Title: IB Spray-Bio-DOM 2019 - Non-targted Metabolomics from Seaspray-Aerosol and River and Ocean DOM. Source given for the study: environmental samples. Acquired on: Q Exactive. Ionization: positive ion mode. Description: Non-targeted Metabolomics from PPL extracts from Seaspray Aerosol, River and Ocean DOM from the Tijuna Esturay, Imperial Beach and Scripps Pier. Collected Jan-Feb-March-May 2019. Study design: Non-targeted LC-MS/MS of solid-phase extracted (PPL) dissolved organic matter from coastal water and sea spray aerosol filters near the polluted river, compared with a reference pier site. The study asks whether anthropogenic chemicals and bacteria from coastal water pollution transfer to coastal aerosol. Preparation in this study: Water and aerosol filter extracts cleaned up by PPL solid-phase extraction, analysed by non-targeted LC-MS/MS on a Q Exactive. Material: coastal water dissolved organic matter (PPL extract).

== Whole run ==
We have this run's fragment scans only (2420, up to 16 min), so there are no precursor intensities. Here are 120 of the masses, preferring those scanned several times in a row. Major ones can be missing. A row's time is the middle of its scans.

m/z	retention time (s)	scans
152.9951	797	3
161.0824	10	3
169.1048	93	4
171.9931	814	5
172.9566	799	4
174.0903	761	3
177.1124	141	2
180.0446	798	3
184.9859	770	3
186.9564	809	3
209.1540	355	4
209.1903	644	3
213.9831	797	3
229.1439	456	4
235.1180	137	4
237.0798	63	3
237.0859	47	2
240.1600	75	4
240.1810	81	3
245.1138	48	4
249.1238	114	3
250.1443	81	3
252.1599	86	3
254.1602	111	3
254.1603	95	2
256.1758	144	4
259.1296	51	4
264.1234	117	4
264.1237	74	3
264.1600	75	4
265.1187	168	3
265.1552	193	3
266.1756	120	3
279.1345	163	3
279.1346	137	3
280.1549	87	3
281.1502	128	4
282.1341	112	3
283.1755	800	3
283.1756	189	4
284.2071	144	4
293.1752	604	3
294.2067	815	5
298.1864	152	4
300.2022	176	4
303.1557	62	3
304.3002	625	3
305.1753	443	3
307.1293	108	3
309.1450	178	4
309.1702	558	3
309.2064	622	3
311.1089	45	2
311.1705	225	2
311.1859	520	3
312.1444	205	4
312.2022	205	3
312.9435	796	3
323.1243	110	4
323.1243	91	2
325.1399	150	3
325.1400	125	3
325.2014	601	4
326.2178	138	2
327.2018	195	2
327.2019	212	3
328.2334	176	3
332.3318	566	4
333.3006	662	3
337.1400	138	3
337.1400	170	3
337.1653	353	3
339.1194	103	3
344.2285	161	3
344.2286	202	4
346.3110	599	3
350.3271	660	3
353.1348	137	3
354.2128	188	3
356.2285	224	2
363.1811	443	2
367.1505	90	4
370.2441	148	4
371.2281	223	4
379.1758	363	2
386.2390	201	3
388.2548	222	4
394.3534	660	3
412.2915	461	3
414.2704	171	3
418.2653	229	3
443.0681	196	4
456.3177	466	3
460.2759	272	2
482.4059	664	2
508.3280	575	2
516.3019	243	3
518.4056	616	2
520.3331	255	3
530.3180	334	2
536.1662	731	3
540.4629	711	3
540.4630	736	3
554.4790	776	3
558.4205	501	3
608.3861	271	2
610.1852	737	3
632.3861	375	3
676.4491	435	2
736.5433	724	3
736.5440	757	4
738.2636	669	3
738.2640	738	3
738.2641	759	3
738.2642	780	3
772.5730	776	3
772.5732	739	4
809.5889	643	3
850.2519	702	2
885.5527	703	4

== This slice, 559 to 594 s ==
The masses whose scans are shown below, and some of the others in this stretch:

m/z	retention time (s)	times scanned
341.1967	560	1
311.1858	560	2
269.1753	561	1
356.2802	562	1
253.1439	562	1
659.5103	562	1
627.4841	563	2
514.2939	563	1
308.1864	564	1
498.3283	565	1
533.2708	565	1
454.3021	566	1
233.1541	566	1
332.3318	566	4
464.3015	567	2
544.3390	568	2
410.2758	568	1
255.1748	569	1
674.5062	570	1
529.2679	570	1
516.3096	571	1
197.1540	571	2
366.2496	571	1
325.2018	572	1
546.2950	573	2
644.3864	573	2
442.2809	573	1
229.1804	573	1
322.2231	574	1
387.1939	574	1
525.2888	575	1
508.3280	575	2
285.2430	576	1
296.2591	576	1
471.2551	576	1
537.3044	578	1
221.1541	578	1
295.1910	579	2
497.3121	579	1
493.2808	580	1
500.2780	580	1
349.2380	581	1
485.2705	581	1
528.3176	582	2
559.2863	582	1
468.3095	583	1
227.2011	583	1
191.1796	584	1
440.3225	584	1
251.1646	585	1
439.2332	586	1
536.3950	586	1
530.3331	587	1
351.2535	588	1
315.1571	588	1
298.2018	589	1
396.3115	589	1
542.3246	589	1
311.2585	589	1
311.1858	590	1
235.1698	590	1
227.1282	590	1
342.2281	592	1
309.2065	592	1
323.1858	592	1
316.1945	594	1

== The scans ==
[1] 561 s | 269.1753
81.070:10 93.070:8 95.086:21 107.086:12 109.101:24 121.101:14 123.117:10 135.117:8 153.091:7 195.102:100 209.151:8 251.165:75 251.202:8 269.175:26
Ion C15H25O4+, likely [M+H]+ of C15H24O4; structure open.
Peak assignments: 81.070 = C6H9+; 93.070 = C7H9+; 95.086 = C7H11+; 107.086 = C8H11+; 109.101 = C8H13+; 121.101 = C9H13+; 123.117 = C9H15+; 135.117 = C10H15+; 153.091 = C9H13O2+; 195.102 = C11H15O3+ (C4H10O lost); 251.165 = C15H23O3+ (H2O lost); 269.175 = C15H25O4+ precursor

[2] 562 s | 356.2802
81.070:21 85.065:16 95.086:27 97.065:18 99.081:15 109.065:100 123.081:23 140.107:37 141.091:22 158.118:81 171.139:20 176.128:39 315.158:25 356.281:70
Composition C20H38NO4+; not identified further.
Peak assignments: 81.070 = C6H9+; 85.065 = C5H9O+; 95.086 = C7H11+; 97.065 = C6H9O+; 99.081 = C6H11O+; 109.065 = C7H9O+; 123.081 = C8H11O+; 140.107 = C8H14NO+; 141.091 = C8H13O2+; 158.118 = C8H16NO2+; 171.139 = C10H19O2+; 176.128 = C8H18NO3+; 356.281 = C20H38NO4+ precursor

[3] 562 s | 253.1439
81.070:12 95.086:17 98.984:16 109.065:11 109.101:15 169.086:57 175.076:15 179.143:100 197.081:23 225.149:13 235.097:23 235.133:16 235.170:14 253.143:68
Ion C14H21O4+, likely [M+H]+ of C14H20O4; structure open.
Peak assignments: 81.070 = C6H9+; 95.086 = C7H11+; 109.065 = C7H9O+; 109.101 = C8H13+; 169.086 = C9H13O3+ (C5H8O lost); 175.076 = C11H11O2+; 179.143 = C12H19O+ (C2H2O3 lost); 197.081 = C10H13O4+ (C4H8 lost); 225.149 = C13H21O3+ (CO lost); 235.133 = C14H19O3+ (H2O lost); 253.143 = C14H21O4+ precursor

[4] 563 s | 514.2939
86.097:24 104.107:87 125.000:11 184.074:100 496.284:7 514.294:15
Level 3: LPC 18:5 | C26H44NO7P | [M+H]+.
Peak assignments: 86.097 = C5H12N+; 104.107 = C5H14NO+; 125.000 = C2H6O4P+; 184.074 = C5H15NO4P+; 496.284 = C26H43NO6P+ (H2O lost); 514.294 = C26H45NO7P+ precursor

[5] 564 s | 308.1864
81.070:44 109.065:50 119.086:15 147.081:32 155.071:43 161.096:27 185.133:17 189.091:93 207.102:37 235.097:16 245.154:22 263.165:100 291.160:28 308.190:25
Composition C17H26NO4+; not identified further.
Peak assignments: 81.070 = C6H9+; 109.065 = C7H9O+; 119.086 = C9H11+; 147.081 = C10H11O+; 155.071 = C8H11O3+; 161.096 = C11H13O+; 185.133 = C14H17+; 189.091 = C12H13O2+; 207.102 = C12H15O3+; 235.097 = C13H15O4+ (C4H11N lost); 245.154 = C16H21O2+ (CH5NO2 lost); 263.165 = C16H23O3+ (CH3NO lost); 291.160 = C17H23O4+ (NH3 lost); 308.190 = C17H26NO4+ precursor

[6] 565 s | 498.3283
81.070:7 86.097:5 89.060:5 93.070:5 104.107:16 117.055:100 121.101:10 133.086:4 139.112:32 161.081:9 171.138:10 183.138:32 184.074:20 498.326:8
Ion C23H48NO10+, likely [M+NH4]+ of C23H44O10; structure open.
Peak assignments: 81.070 = C6H9+; 89.060 = C4H9O2+; 93.070 = C7H9+; 117.055 = C5H9O3+; 121.101 = C9H13+; 139.112 = C9H15O+; 161.081 = C7H13O4+; 171.138 = C10H19O2+; 183.138 = C11H19O2+; 498.326 = C23H48NO10+ precursor

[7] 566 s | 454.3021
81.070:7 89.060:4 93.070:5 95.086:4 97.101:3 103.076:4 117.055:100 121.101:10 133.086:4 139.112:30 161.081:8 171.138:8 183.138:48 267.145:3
Ion C21H44NO9+, likely [M+NH4]+ of C21H40O9; structure open.
Chance of each structure for C21H40O9 [M+NH4]+: COC(=O)CCCCCCCCOCCOCCOCCOCCOCC(=O)OC (in silico) 15%; not listed 85%
Peak assignments: 81.070 = C6H9+; 93.070 = C7H9+; 95.086 = C7H11+; 103.076 = C5H11O2+; 117.055 = C5H9O3+; 121.101 = C9H13+; 139.112 = C9H15O+; 161.081 = C7H13O4+; 171.138 = C10H19O2+; 183.138 = C11H19O2+

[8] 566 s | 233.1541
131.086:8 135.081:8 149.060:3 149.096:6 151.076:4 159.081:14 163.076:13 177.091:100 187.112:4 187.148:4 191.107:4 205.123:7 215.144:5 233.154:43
Composition C15H21O2+; not identified further.
Peak assignments: 131.086 = C10H11+; 135.081 = C9H11O+ (C6H10O lost); 149.096 = C10H13O+ (C5H8O lost); 151.076 = C9H11O2+ (C6H10 lost); 159.081 = C11H11O+ (C4H10O lost); 163.076 = C10H11O2+ (C5H10 lost); 177.091 = C11H13O2+ (C4H8 lost); 205.123 = C13H17O2+ (C2H4 lost); 215.144 = C15H19O+ (H2O lost); 233.154 = C15H21O2+ precursor

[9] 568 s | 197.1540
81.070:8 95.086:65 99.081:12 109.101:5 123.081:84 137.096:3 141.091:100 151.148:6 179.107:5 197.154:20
Composition C12H21O2+; not identified further.
Peak assignments: 81.070 = C6H9+; 95.086 = C7H11+; 99.081 = C6H11O+ (C6H10O lost); 109.101 = C8H13+ (C4H8O2 lost); 123.081 = C8H11O+ (C4H10O lost); 141.091 = C8H13O2+ (C4H8 lost); 151.148 = C11H19+ (CH2O2 lost); 197.154 = C12H21O2+ precursor

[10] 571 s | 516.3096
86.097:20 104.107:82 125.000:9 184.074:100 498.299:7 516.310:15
Lipid: LPC 18:4 (C26H46NO7P, [M+H]+). Double-bond position and branching are not determined.
Peak assignments: 86.097 = C5H12N+; 104.107 = C5H14NO+; 125.000 = C2H6O4P+; 184.074 = C5H15NO4P+; 498.299 = C26H45NO6P+ (H2O lost); 516.310 = C26H47NO7P+ precursor

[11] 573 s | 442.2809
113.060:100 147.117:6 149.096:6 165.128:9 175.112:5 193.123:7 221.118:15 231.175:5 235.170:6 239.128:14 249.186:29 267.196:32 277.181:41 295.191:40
Ion C23H40NO7+, likely [M+NH4]+ of C23H36O7; structure open.
Peak assignments: 113.060 = C6H9O2+; 147.117 = C11H15+; 149.096 = C10H13O+; 165.128 = C11H17O+; 175.112 = C12H15O+; 193.123 = C12H17O2+; 221.118 = C13H17O3+; 231.175 = C16H23O+; 235.170 = C15H23O2+; 239.128 = C13H19O4+; 249.186 = C16H25O2+; 267.196 = C16H27O3+; 277.181 = C17H25O3+; 295.191 = C17H27O4+

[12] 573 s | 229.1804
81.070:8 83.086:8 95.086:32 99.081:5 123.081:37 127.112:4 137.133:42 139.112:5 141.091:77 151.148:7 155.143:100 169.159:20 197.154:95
Ion C13H25O3+, likely [M+H]+ of C13H24O3; structure open.
Peak assignments: 81.070 = C6H9+; 83.086 = C6H11+; 95.086 = C7H11+; 99.081 = C6H11O+; 123.081 = C8H11O+; 127.112 = C8H15O+; 137.133 = C10H17+ (C3H8O3 lost); 139.112 = C9H15O+ (C4H10O2 lost); 141.091 = C8H13O2+ (C5H12O lost); 151.148 = C11H19+ (C2H6O3 lost); 155.143 = C10H19O+ (C3H6O2 lost); 169.159 = C11H21O+ (C2H4O2 lost); 197.154 = C12H21O2+ (CH4O lost)

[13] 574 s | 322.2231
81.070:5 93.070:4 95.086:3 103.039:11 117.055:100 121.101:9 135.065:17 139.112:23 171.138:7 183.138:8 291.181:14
Ion C15H32NO6+, likely [M+NH4]+ of C15H28O6; structure open.
Peak assignments: 81.070 = C6H9+; 103.039 = C4H7O3+; 117.055 = C5H9O3+; 121.101 = C9H13+; 135.065 = C5H11O4+; 139.112 = C9H15O+; 171.138 = C10H19O2+; 291.181 = C14H27O6+ (CH5N lost)

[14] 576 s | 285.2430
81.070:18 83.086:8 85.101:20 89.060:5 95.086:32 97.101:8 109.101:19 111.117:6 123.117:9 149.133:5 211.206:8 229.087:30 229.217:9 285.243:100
Composition C17H33O3+; not identified further.
Peak assignments: 81.070 = C6H9+; 83.086 = C6H11+; 85.101 = C6H13+; 95.086 = C7H11+; 97.101 = C7H13+; 109.101 = C8H13+; 111.117 = C8H15+; 123.117 = C9H15+; 149.133 = C11H17+; 211.206 = C14H27O+ (C3H6O2 lost); 229.217 = C14H29O2+ (C3H4O lost); 285.243 = C17H33O3+ precursor

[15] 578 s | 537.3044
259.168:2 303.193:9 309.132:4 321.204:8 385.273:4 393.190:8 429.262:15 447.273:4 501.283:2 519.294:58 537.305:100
Ion C27H46NaO9+, likely [M+Na]+ of C27H46O9; structure open.
Peak assignments: 303.193 = C17H28NaO3+; 309.132 = C14H22NaO6+; 321.204 = C17H30NaO4+; 385.273 = C23H38NaO3+; 393.190 = C19H30NaO7+; 429.262 = C24H38NaO5+; 447.273 = C24H40NaO6+ (C3H6O3 lost); 519.294 = C27H44NaO8+ (H2O lost); 537.305 = C27H46NaO9+ precursor

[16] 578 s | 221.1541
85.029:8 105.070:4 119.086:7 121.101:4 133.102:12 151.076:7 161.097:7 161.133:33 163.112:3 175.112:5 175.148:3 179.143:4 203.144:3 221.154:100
Composition C14H21O2+; not identified further.
Peak assignments: 85.029 = C4H5O2+; 105.070 = C8H9+; 119.086 = C9H11+; 121.101 = C9H13+; 133.102 = C10H13+ (C4H8O2 lost); 151.076 = C9H11O2+ (C5H10 lost); 161.097 = C11H13O+ (C3H8O lost); 161.133 = C12H17+ (C2H4O2 lost); 163.112 = C11H15O+ (C3H6O lost); 175.112 = C12H15O+ (C2H6O lost); 175.148 = C13H19+ (CH2O2 lost); 179.143 = C12H19O+ (C2H2O lost); 203.144 = C14H19O+ (H2O lost); 221.154 = C14H21O2+ precursor

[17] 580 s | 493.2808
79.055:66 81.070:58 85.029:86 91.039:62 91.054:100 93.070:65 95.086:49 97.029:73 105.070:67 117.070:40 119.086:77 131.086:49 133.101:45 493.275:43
Composition C27H41O8+; not identified further.
Peak assignments: 79.055 = C6H7+; 81.070 = C6H9+; 85.029 = C4H5O2+; 91.039 = C3H7O3+; 91.054 = C7H7+; 93.070 = C7H9+; 95.086 = C7H11+; 97.029 = C5H5O2+; 105.070 = C8H9+; 117.070 = C9H9+; 119.086 = C9H11+; 131.086 = C10H11+; 133.101 = C10H13+; 493.275 = C27H41O8+ precursor

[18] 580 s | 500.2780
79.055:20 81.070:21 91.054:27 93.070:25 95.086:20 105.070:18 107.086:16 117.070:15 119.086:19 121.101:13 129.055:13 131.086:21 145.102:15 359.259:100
lysophosphatidylethanolamine; LPE 20:5; C25H42NO7P; [M+H]+.
Peak assignments: 79.055 = C6H7+; 81.070 = C6H9+; 91.054 = C7H7+; 93.070 = C7H9+; 95.086 = C7H11+; 105.070 = C8H9+; 107.086 = C8H11+; 117.070 = C9H9+; 119.086 = C9H11+; 121.101 = C9H13+; 129.055 = C6H9O3+; 131.086 = C10H11+; 145.102 = C11H13+; 359.259 = C23H35O3+

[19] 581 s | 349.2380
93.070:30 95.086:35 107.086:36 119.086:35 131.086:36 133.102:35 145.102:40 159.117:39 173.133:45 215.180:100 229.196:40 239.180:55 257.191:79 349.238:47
Composition C21H33O4+; not identified further.
Peak assignments: 93.070 = C7H9+; 95.086 = C7H11+; 107.086 = C8H11+; 119.086 = C9H11+; 131.086 = C10H11+; 133.102 = C10H13+; 145.102 = C11H13+; 159.117 = C12H15+; 173.133 = C13H17+; 215.180 = C16H23+; 229.196 = C17H25+; 239.180 = C18H23+; 257.191 = C18H25O+ (C3H8O3 lost); 349.238 = C21H33O4+ precursor

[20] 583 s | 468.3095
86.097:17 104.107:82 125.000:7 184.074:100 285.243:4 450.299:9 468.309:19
[M+H]+ of LPC 14:0, C22H46NO7P (rule-based lipid annotation).
Peak assignments: 86.097 = C5H12N+; 104.107 = C5H14NO+; 125.000 = C2H6O4P+; 184.074 = C5H15NO4P+; 450.299 = C22H45NO6P+ (H2O lost); 468.309 = C22H47NO7P+ precursor

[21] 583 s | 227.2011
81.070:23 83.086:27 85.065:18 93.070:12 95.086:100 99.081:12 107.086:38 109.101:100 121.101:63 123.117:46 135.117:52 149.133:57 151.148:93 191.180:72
Composition C14H27O2+; not identified further.
Peak assignments: 81.070 = C6H9+; 83.086 = C6H11+; 85.065 = C5H9O+; 93.070 = C7H9+; 95.086 = C7H11+; 99.081 = C6H11O+; 107.086 = C8H11+; 109.101 = C8H13+; 121.101 = C9H13+; 123.117 = C9H15+; 149.133 = C11H17+; 151.148 = C11H19+ (C3H8O2 lost); 191.180 = C14H23+ (2 H2O lost)

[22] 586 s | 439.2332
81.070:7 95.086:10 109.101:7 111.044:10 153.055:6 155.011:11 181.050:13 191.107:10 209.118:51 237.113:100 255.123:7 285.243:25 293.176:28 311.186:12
Ion formula probably C23H35O8+.
Peak assignments: 81.070 = C6H9+; 95.086 = C7H11+; 109.101 = C8H13+; 111.044 = C6H7O2+; 153.055 = C8H9O3+; 181.050 = C9H9O4+; 191.107 = C12H15O2+; 209.118 = C12H17O3+; 237.113 = C13H17O4+; 255.123 = C13H19O5+; 293.176 = C17H25O4+; 311.186 = C17H27O5+

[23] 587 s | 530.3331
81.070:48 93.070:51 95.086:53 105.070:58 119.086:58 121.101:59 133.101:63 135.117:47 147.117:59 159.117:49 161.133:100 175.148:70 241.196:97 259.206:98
Ion C27H48NO9+, likely [M+NH4]+ of C27H44O9; structure open.
Peak assignments: 81.070 = C6H9+; 93.070 = C7H9+; 95.086 = C7H11+; 105.070 = C8H9+; 119.086 = C9H11+; 121.101 = C9H13+; 133.101 = C10H13+; 135.117 = C10H15+; 147.117 = C11H15+; 159.117 = C12H15+; 161.133 = C12H17+; 175.148 = C13H19+; 241.196 = C18H25+; 259.206 = C18H27O+

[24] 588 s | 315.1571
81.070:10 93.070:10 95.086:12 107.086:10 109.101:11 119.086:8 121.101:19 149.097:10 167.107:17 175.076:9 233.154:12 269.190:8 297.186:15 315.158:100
Ion formula probably C17H24NaO4+. The call may need more than this one scan.
Peak assignments: 81.070 = C6H9+; 93.070 = C7H9+; 95.086 = C7H11+; 107.086 = C8H11+; 109.101 = C8H13+; 119.086 = C9H11+; 121.101 = C9H13+; 149.097 = C10H13O+; 167.107 = C10H15O2+; 175.076 = C11H11O2+; 233.154 = C15H21O2+ (C2H3NaO2 lost); 315.158 = C17H24NaO4+ precursor

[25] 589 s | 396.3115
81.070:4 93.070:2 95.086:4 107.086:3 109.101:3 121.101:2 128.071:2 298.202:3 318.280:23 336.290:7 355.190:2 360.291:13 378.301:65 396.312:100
Composition C23H42NO4+; not identified further.
Peak assignments: 81.070 = C6H9+; 95.086 = C7H11+; 109.101 = C8H13+; 298.202 = C16H28NO4+ (C7H14 lost); 318.280 = C21H36NO+ (C2H6O3 lost); 336.290 = C21H38NO2+ (C2H4O2 lost); 360.291 = C23H38NO2+ (2 H2O lost); 378.301 = C23H40NO3+ (H2O lost); 396.312 = C23H42NO4+ precursor

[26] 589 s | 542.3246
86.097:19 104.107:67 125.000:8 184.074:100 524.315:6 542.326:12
Level 3: LPC 20:5 | C28H48NO7P | [M+H]+. Double-bond position and branching are not determined.
Peak assignments: 86.097 = C5H12N+; 104.107 = C5H14NO+; 125.000 = C2H6O4P+; 184.074 = C5H15NO4P+; 524.315 = C28H47NO6P+ (H2O lost); 542.326 = C28H49NO7P+ precursor

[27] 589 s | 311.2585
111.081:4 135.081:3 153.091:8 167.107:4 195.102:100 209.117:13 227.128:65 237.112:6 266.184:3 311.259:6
Composition C19H35O3+; not identified further. This scan alone may not settle the call. Much of the strong signal is not assigned to this ion.

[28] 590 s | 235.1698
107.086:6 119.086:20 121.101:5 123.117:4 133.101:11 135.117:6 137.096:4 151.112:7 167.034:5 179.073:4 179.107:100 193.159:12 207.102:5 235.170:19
Composition C15H23O2+; not identified further.
Peak assignments: 107.086 = C8H11+; 119.086 = C9H11+; 121.101 = C9H13+; 133.101 = C10H13+; 135.117 = C10H15+; 151.112 = C10H15O+ (C5H8O lost); 179.107 = C11H15O2+ (C4H8 lost); 193.159 = C13H21O+ (C2H2O lost); 235.170 = C15H23O2+ precursor

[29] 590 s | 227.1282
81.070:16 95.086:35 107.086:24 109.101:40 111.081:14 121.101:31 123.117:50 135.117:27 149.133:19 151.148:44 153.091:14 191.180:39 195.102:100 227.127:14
Ion C12H19O4+, likely [M+H]+ of C12H18O4; structure open.
Peak assignments: 81.070 = C6H9+; 95.086 = C7H11+; 107.086 = C8H11+; 109.101 = C8H13+; 111.081 = C7H11O+; 121.101 = C9H13+; 123.117 = C9H15+; 135.117 = C10H15+ (C2H4O4 lost); 149.133 = C11H17+ (CH2O4 lost); 153.091 = C9H13O2+ (C3H6O2 lost); 195.102 = C11H15O3+ (CH4O lost); 227.127 = C12H19O4+ precursor

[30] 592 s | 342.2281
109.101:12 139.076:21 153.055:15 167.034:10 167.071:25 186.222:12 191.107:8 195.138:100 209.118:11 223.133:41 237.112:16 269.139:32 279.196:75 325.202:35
Ion C18H32NO5+, likely [M+NH4]+ of C18H28O5; structure open.
Peak assignments: 109.101 = C8H13+; 139.076 = C8H11O2+; 153.055 = C8H9O3+; 167.034 = C8H7O4+; 167.071 = C9H11O3+; 186.222 = C12H28N+; 195.138 = C12H19O2+; 209.118 = C12H17O3+; 223.133 = C13H19O3+; 269.139 = C14H21O5+ (C4H11N lost); 279.196 = C17H27O3+ (CH5NO2 lost); 325.202 = C18H29O5+ (NH3 lost)

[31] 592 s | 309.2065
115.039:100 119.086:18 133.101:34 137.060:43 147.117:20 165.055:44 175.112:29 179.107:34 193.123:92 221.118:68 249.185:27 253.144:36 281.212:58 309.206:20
Composition C18H29O4+; not identified further.
Peak assignments: 115.039 = C5H7O3+; 119.086 = C9H11+; 133.101 = C10H13+; 137.060 = C8H9O2+; 147.117 = C11H15+; 165.055 = C9H9O3+; 175.112 = C12H15O+; 179.107 = C11H15O2+; 193.123 = C12H17O2+; 221.118 = C13H17O3+ (C5H12O lost); 249.185 = C16H25O2+ (C2H4O2 lost); 253.144 = C14H21O4+ (C4H8 lost); 281.212 = C17H29O3+ (CO lost); 309.206 = C18H29O4+ precursor

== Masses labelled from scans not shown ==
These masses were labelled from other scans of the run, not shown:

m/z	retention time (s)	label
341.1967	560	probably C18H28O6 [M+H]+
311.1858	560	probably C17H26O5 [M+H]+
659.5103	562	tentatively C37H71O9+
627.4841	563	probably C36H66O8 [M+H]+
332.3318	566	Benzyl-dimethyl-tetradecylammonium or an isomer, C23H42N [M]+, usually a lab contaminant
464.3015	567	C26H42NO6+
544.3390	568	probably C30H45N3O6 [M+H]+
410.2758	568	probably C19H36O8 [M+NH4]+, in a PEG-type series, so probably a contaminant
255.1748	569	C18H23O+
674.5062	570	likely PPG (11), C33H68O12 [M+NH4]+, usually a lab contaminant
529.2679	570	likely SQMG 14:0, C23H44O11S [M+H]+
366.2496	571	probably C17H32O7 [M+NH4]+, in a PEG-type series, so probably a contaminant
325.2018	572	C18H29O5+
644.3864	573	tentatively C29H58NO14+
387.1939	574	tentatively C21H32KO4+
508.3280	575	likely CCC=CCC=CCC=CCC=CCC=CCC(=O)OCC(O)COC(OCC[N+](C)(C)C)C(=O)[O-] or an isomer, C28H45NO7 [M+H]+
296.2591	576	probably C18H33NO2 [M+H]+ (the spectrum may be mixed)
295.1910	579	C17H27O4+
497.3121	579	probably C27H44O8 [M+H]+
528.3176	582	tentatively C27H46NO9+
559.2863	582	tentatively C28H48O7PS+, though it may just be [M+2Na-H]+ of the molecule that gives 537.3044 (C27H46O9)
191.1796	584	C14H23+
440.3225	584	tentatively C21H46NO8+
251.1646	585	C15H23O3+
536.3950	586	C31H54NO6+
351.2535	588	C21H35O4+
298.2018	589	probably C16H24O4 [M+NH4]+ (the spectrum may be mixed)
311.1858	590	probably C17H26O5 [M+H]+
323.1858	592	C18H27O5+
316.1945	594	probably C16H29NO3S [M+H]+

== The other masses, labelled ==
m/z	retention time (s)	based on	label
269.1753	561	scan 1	probably C15H24O4 [M+H]+
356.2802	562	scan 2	C20H38NO4+
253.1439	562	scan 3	probably C14H20O4 [M+H]+
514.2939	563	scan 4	LPC 18:5, C26H44NO7P [M+H]+
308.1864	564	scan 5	C17H26NO4+
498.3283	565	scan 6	probably C23H44O10 [M+NH4]+, in a PEG-type series, so probably a contaminant
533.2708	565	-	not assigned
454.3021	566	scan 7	probably C21H40O9 [M+NH4]+, in a PEG-type series, so probably a contaminant
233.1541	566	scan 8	C15H21O2+
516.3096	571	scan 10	LPC 18:4, C26H46NO7P [M+H]+
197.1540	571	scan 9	C12H21O2+
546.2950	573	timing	probably [M+NH4]+ of the molecule that gives 529.2679 (likely SQMG 14:0)
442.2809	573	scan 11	probably C23H36O7 [M+NH4]+
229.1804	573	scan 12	probably C13H24O3 [M+H]+
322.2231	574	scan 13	probably C15H28O6 [M+NH4]+, in a PEG-type series, so probably a contaminant
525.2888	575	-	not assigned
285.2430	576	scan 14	C17H33O3+
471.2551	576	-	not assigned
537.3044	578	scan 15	probably C27H46O9 [M+Na]+
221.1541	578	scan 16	C14H21O2+
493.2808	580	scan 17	C27H41O8+
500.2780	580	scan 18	LPE 20:5, C25H42NO7P [M+H]+
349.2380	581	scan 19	C21H33O4+
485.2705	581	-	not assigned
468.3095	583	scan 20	LPC 14:0, C22H46NO7P [M+H]+
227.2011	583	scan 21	C14H27O2+
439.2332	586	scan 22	tentatively C23H35O8+
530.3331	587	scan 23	probably C27H44O9 [M+NH4]+
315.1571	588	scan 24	tentatively C17H24NaO4+
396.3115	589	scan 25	C23H42NO4+
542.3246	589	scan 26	LPC 20:5, C28H48NO7P [M+H]+
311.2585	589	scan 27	probably C19H35O3+ (the spectrum may be mixed)
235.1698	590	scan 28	C15H23O2+
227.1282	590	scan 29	probably C12H18O4 [M+H]+
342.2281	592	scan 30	probably C18H28O5 [M+NH4]+
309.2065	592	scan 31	C18H29O4+

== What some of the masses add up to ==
- At 570 s, 2 masses probably come from one molecule, likely SQMG 14:0 (C23H44O11S): 529.2679 [M+H]+ and 546.2950 [M+NH4]+.